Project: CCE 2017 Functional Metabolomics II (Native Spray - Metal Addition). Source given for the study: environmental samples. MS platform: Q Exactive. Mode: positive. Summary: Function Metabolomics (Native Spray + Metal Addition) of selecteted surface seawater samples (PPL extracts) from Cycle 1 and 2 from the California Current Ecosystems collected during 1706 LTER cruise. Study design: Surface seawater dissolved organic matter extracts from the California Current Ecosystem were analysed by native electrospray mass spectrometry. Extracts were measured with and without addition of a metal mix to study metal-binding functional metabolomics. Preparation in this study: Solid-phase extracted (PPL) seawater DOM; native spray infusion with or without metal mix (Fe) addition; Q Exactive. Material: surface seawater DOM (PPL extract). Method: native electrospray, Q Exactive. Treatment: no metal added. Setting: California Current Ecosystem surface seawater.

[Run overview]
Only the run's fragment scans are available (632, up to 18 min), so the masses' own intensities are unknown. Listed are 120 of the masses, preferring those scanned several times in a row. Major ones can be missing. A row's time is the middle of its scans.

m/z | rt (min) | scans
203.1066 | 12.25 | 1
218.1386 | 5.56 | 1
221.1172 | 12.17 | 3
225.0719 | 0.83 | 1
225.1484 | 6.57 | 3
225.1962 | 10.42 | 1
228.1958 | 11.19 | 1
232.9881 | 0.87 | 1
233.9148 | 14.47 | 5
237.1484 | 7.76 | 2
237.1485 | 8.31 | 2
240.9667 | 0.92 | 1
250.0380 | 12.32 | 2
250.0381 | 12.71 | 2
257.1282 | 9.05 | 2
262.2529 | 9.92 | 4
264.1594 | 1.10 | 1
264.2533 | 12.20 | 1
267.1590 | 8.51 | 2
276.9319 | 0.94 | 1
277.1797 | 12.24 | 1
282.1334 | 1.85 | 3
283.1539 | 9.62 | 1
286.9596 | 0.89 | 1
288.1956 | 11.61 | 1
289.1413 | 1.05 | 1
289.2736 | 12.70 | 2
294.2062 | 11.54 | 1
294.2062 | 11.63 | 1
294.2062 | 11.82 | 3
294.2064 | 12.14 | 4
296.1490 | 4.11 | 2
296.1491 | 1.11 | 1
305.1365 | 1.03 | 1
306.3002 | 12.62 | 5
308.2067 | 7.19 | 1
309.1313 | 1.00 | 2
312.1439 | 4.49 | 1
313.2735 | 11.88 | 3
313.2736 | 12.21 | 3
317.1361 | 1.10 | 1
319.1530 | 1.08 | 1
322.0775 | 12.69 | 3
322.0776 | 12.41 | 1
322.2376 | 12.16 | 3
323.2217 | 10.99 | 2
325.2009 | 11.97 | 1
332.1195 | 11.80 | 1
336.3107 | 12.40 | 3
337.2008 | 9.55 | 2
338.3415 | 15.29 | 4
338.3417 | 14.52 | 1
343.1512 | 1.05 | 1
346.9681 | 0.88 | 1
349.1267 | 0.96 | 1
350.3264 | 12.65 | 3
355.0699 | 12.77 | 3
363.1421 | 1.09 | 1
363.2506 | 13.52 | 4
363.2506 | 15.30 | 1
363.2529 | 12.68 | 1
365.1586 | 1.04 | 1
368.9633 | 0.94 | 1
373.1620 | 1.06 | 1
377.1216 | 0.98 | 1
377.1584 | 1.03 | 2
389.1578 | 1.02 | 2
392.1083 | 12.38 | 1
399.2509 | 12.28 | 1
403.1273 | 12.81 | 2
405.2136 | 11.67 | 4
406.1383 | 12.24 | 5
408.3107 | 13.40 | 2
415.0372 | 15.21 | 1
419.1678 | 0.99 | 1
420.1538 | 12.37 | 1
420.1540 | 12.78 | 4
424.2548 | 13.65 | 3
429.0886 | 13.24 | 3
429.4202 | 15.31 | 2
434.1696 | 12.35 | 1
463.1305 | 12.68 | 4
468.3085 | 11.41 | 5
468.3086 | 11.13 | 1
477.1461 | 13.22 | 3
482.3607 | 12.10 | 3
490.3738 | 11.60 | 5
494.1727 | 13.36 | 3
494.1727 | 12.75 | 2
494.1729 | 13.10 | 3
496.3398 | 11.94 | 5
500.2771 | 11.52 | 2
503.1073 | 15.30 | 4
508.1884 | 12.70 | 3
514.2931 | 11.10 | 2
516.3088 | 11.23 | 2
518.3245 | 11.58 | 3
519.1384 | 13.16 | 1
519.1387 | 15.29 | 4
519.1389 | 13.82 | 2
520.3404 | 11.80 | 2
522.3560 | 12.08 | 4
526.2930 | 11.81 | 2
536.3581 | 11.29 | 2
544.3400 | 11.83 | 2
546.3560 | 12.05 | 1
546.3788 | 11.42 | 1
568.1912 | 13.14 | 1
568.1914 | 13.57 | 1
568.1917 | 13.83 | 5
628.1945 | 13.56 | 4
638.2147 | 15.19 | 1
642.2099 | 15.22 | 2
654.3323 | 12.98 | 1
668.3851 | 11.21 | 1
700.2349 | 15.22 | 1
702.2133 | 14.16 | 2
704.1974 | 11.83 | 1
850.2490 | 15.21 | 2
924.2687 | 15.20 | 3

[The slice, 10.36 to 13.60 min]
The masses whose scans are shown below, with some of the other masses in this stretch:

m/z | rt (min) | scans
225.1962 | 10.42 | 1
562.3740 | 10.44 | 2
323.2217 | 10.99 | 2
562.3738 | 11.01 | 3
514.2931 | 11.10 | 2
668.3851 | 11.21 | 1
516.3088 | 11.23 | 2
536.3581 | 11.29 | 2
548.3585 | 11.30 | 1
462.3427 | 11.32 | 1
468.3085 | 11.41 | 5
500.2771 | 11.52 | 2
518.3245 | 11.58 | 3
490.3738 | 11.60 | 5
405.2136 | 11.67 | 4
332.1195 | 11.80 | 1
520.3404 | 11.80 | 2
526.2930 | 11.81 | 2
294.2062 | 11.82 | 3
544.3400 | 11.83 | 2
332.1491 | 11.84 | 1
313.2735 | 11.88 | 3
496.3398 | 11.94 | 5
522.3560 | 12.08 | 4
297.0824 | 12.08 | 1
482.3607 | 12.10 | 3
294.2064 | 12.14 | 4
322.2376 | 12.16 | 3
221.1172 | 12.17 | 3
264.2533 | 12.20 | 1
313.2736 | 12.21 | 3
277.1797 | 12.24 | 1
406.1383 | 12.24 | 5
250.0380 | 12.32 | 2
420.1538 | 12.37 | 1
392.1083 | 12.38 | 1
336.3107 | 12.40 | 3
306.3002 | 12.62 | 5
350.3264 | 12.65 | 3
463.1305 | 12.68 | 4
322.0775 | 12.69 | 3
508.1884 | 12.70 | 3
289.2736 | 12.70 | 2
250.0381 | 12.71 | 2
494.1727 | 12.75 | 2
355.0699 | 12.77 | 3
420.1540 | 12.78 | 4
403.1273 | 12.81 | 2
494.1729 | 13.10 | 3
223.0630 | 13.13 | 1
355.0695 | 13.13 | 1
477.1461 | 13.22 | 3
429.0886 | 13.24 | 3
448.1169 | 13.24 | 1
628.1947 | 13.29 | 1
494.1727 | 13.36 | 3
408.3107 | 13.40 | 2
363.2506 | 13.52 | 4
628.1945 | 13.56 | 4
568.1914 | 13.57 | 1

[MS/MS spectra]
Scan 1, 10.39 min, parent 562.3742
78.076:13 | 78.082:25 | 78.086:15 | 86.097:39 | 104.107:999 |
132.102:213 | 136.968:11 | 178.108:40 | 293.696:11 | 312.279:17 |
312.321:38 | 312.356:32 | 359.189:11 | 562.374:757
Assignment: Tentatively LDGCC 22:6, CCC=CCC=CCC=CCC=CCC=CCC=CCCC(=O)OCC(O)COC(OCC[N+](C)(C)C)C(=O)[O-] or a related isomer (C32H51NO7, [M+H]+).
Annotated peaks: m/z 562.374 C32H52NO7+ (precursor); m/z 178.108 C7H16NO4+; m/z 132.102 C6H14NO2+; m/z 104.107 C5H14NO+

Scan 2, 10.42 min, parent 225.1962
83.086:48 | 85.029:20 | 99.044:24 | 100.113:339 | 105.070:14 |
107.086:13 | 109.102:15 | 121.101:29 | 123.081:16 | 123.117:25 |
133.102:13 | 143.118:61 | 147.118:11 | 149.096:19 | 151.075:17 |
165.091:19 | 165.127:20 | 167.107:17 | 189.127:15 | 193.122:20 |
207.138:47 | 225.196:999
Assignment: Likely Dicyclohexylurea, O=C(NC1CCCCC1)NC1CCCCC1 (C13H24N2O, [M+H]+).
Possible structures for C13H24N2O [M+H]+ (probability): Dicyclohexylurea, O=C(NC1CCCCC1)NC1CCCCC1 70%; something else 30%
Annotated peaks: m/z 225.196 C13H25N2O+ (precursor); m/z 143.118 C7H15N2O+ (*NC(=O)NC1CCCCC1); m/z 123.117 C9H15+; m/z 123.081 C8H11O+; m/z 121.101 C9H13+; m/z 109.102 C8H13+; m/z 100.113 C6H14N+ (*NC1CCCCC1); m/z 83.086 C6H11+ (*C1CCCCC1)

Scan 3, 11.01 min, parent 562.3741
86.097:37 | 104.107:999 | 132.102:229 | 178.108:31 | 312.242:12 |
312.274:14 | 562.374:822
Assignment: Tentatively LDGCC 22:6, CCC=CCC=CCC=CCC=CCC=CCC=CCCC(=O)OCC(O)COC(OCC[N+](C)(C)C)C(=O)[O-] or a related isomer (C32H51NO7, [M+H]+). Likely class: Glycerolipids.
Annotated peaks: m/z 562.374 C32H52NO7+ (precursor); m/z 132.102 C6H14NO2+; m/z 104.107 C5H14NO+

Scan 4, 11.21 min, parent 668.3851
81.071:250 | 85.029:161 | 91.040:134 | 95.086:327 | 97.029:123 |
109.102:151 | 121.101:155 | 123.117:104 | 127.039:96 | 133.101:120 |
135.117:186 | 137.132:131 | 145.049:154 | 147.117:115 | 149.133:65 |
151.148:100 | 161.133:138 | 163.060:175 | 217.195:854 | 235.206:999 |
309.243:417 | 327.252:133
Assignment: Tentative composition C31H58NO14+.
Annotated peaks: m/z 309.243 C19H33O3+; m/z 235.206 C16H27O+; m/z 217.195 C16H25+; m/z 163.060 C6H11O5+; m/z 161.133 C12H17+; m/z 151.148 C11H19+; m/z 149.133 C11H17+; m/z 147.117 C11H15+; m/z 145.049 C6H9O4+; m/z 137.132 C10H17+; m/z 135.117 C10H15+; m/z 133.101 C10H13+; m/z 127.039 C6H7O3+; m/z 123.117 C9H15+; m/z 121.101 C9H13+; m/z 109.102 C8H13+; m/z 97.029 C5H5O2+; m/z 95.086 C7H11+; m/z 91.040 C3H7O3+; m/z 85.029 C4H5O2+; m/z 81.071 C6H9+

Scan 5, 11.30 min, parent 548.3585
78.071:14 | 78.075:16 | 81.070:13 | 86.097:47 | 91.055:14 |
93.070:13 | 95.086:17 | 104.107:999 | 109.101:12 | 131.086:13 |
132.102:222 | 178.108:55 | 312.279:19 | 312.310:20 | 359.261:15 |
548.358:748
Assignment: Formula candidates: C31H50NO7+, score 0.83. Under C31H50NO7+: peaks explained: 178.108 C7H16NO4+, 132.102 C6H14NO2+, 104.107 C5H14NO+, 86.097 C5H12N+.

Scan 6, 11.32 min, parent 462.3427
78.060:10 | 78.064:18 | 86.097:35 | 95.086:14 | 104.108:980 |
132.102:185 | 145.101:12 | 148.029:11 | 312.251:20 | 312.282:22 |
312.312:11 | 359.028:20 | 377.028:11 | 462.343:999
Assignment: Tentatively LDGCC 14:0, CCCCCCCCCCCCCC(=O)OCC(O)COC(OCC[N+](C)(C)C)C(=O)[O-] or a related isomer (C24H47NO7, [M+H]+).
Annotated peaks: m/z 462.343 C24H48NO7+ (precursor); m/z 132.102 C6H14NO2+; m/z 104.108 C5H14NO+

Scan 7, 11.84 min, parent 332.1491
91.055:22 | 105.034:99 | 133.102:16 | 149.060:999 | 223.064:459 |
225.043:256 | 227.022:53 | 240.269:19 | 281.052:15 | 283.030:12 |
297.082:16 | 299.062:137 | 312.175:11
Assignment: Likely Diethylene glycol dibenzoate, O=C(OCCOCCOC(=O)c1ccccc1)c1ccccc1 (C18H18O5, [M+NH4]+). Likely class: Benzene and substituted derivatives.
Possible structures for C18H18O5 [M+NH4]+ (probability): Diethylene glycol dibenzoate, O=C(OCCOCCOC(=O)c1ccccc1)c1ccccc1 86%; something else 14%
Annotated peaks: m/z 149.060 C9H9O2+ (*CCOC(=O)c1ccccc1); m/z 105.034 C7H5O+ benzoyl

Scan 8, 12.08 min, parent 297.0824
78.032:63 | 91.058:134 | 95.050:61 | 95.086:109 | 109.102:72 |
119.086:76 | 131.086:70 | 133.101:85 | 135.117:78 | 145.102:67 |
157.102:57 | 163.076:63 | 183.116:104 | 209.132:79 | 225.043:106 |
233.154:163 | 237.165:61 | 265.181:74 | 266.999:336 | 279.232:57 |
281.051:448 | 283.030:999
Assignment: Likely metal adduct ion.

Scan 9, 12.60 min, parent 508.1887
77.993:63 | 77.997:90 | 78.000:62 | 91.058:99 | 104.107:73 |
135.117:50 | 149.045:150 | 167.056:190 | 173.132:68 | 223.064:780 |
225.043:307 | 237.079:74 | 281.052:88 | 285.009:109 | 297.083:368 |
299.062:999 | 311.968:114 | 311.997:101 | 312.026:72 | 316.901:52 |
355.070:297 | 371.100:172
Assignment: Likely siloxane background ion.

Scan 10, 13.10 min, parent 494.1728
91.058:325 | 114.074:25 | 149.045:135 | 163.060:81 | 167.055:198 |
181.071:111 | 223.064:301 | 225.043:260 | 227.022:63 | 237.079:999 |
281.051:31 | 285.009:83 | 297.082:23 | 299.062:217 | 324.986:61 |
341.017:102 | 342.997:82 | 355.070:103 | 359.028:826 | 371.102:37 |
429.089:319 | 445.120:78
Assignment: Likely siloxane background ion.

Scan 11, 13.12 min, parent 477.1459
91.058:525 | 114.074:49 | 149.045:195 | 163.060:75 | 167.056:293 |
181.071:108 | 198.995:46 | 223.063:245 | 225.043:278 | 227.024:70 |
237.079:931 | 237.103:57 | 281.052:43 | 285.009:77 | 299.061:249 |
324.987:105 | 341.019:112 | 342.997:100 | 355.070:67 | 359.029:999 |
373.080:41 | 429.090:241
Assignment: Likely siloxane background ion.

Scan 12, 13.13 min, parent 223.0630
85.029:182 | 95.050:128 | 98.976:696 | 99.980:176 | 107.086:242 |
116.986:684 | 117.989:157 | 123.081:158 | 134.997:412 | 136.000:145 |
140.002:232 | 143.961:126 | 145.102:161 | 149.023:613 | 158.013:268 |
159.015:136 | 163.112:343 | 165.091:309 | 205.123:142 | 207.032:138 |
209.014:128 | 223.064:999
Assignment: Small ions: 107.086 C8H11+, 95.050 C6H7O+, 85.029 C4H5O2+.

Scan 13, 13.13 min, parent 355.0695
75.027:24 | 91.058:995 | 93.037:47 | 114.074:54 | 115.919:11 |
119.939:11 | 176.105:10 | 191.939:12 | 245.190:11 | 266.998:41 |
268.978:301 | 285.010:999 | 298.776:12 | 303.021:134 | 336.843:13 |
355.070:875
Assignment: Likely siloxane background ion.

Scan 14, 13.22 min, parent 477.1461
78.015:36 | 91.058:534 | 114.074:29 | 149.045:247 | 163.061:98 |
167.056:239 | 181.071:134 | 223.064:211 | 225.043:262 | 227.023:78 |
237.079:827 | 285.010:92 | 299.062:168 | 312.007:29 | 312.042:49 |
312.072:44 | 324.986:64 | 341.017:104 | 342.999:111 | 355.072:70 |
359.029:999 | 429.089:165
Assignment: Likely siloxane background ion.

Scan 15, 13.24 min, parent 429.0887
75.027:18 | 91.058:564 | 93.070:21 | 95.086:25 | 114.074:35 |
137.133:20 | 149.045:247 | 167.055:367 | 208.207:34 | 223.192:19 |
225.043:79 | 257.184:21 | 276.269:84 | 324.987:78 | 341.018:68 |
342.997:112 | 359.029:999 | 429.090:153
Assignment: Likely siloxane background ion.

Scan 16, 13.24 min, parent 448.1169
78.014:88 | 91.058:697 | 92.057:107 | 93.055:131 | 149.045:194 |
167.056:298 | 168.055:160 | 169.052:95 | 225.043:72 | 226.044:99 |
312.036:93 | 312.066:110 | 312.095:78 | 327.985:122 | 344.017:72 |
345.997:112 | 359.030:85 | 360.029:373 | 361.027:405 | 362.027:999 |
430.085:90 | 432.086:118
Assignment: Likely metal adduct ion.

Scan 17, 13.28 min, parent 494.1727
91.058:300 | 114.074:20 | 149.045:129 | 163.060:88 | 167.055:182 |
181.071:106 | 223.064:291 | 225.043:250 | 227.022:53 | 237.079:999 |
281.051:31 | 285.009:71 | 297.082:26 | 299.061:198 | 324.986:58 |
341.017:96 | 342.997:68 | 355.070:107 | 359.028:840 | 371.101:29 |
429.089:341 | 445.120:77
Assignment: Likely siloxane background ion.

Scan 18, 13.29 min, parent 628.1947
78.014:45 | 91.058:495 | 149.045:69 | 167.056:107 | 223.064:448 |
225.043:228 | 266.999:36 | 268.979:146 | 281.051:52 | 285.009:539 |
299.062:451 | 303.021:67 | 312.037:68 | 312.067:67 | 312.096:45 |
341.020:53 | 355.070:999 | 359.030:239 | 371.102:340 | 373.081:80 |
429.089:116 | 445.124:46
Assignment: Likely siloxane background ion.

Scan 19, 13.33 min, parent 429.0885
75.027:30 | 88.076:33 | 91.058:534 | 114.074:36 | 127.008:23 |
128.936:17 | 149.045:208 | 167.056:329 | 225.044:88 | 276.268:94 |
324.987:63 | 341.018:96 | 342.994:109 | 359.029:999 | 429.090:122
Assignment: Likely siloxane background ion.

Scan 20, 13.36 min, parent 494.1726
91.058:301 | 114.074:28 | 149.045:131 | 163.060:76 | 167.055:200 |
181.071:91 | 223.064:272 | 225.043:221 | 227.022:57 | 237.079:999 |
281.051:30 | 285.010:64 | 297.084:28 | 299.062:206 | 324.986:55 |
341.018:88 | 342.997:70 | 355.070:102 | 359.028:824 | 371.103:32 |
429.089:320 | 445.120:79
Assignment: Likely siloxane background ion.

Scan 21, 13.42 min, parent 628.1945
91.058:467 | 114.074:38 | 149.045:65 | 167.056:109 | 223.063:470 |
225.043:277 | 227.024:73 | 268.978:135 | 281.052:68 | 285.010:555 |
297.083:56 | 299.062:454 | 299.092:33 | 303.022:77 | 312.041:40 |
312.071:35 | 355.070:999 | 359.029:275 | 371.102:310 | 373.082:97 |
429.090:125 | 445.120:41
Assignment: Likely siloxane background ion.

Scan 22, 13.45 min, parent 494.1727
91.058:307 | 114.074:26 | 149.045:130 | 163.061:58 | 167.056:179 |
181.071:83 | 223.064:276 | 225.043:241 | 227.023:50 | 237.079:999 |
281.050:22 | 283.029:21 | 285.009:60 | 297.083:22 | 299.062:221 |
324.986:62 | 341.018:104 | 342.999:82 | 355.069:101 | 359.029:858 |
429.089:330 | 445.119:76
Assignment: Likely siloxane background ion.

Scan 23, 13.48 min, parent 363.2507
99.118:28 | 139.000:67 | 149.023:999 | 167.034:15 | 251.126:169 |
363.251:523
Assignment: Composition C20H36NaO4+; not identified further.

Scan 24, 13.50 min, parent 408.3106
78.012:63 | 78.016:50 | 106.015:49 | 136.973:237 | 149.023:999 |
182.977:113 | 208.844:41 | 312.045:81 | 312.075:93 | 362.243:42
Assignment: Likely formula C24H38O4 ([M+NH4]+, ion C24H42NO4+). Likely class: Benzene and substituted derivatives.
Annotated peaks: m/z 149.023 C8H5O3+

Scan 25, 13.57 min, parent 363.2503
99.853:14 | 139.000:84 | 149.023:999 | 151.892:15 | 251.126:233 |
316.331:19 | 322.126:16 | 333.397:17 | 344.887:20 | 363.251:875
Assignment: Composition C20H36NaO4+; not identified further.

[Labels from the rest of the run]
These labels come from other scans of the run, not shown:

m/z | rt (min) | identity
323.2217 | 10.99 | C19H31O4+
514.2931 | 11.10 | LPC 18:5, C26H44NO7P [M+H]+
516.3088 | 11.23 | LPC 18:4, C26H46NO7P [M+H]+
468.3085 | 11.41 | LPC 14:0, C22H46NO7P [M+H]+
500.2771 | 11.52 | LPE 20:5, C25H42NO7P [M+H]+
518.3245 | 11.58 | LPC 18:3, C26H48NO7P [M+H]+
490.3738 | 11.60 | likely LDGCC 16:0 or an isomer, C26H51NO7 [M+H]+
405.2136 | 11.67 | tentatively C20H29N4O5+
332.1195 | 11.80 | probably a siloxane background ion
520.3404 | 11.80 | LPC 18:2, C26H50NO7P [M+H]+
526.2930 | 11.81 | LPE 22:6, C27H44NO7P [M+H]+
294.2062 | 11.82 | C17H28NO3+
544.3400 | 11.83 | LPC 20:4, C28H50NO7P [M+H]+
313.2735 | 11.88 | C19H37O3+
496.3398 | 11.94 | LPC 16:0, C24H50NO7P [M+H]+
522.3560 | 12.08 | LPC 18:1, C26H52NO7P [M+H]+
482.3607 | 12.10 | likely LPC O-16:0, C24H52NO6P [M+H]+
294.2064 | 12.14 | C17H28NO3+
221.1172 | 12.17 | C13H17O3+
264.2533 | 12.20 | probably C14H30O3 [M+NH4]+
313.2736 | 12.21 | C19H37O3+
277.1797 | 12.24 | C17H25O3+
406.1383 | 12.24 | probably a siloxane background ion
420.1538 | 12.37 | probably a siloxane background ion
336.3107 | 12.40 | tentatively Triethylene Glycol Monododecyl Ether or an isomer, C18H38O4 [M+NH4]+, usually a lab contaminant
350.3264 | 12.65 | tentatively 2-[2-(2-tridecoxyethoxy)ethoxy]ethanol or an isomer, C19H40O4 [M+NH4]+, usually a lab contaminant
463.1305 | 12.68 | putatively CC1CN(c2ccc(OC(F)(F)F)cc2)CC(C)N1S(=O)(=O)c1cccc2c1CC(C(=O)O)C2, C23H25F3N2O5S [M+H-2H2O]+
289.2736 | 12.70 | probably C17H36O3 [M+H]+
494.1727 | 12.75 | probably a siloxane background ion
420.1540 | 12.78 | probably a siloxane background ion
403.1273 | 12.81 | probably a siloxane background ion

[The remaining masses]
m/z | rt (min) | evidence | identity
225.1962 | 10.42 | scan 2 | likely Dicyclohexylurea, C13H24N2O [M+H]+, usually a lab contaminant
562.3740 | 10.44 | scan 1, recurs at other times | tentatively LDGCC 22:6 or an isomer, C32H51NO7 [M+H]+ (perhaps background, or a peak's tail)
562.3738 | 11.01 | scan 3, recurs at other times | tentatively LDGCC 22:6 or an isomer, C32H51NO7 [M+H]+ (perhaps background, or a peak's tail)
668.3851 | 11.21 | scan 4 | tentatively C31H58NO14+
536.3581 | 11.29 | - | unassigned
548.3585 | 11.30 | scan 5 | unassigned
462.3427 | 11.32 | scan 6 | tentatively LDGCC 14:0 or an isomer, C24H47NO7 [M+H]+
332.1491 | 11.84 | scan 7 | likely Diethylene glycol dibenzoate, C18H18O5 [M+NH4]+, usually a lab contaminant
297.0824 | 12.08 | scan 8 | probably a metal adduct ion
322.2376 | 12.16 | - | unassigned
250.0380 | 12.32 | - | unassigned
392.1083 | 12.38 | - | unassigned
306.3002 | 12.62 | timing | probably [M+NH4]+ of the molecule that gives 289.2736 (C17H36O3)
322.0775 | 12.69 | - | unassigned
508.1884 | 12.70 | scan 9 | probably a siloxane background ion
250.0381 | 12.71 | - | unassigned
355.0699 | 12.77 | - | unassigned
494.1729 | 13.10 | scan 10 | probably a siloxane background ion
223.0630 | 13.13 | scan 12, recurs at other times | unassigned (perhaps background, or a peak's tail)
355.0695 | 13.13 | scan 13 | probably a siloxane background ion
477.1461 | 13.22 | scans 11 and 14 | probably a siloxane background ion
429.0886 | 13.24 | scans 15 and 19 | probably a siloxane background ion
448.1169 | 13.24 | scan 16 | probably a metal adduct ion
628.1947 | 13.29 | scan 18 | probably a siloxane background ion
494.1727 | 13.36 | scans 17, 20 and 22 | probably a siloxane background ion
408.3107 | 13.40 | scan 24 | probably C24H38O4 [M+NH4]+
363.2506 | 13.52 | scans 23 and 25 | probably C20H36NaO4+
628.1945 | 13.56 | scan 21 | probably a siloxane background ion
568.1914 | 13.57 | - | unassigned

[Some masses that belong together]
- At 12.70 min, 2 masses probably come from one molecule, C17H36O3: 289.2736 [M+H]+ and 306.3002 [M+NH4]+.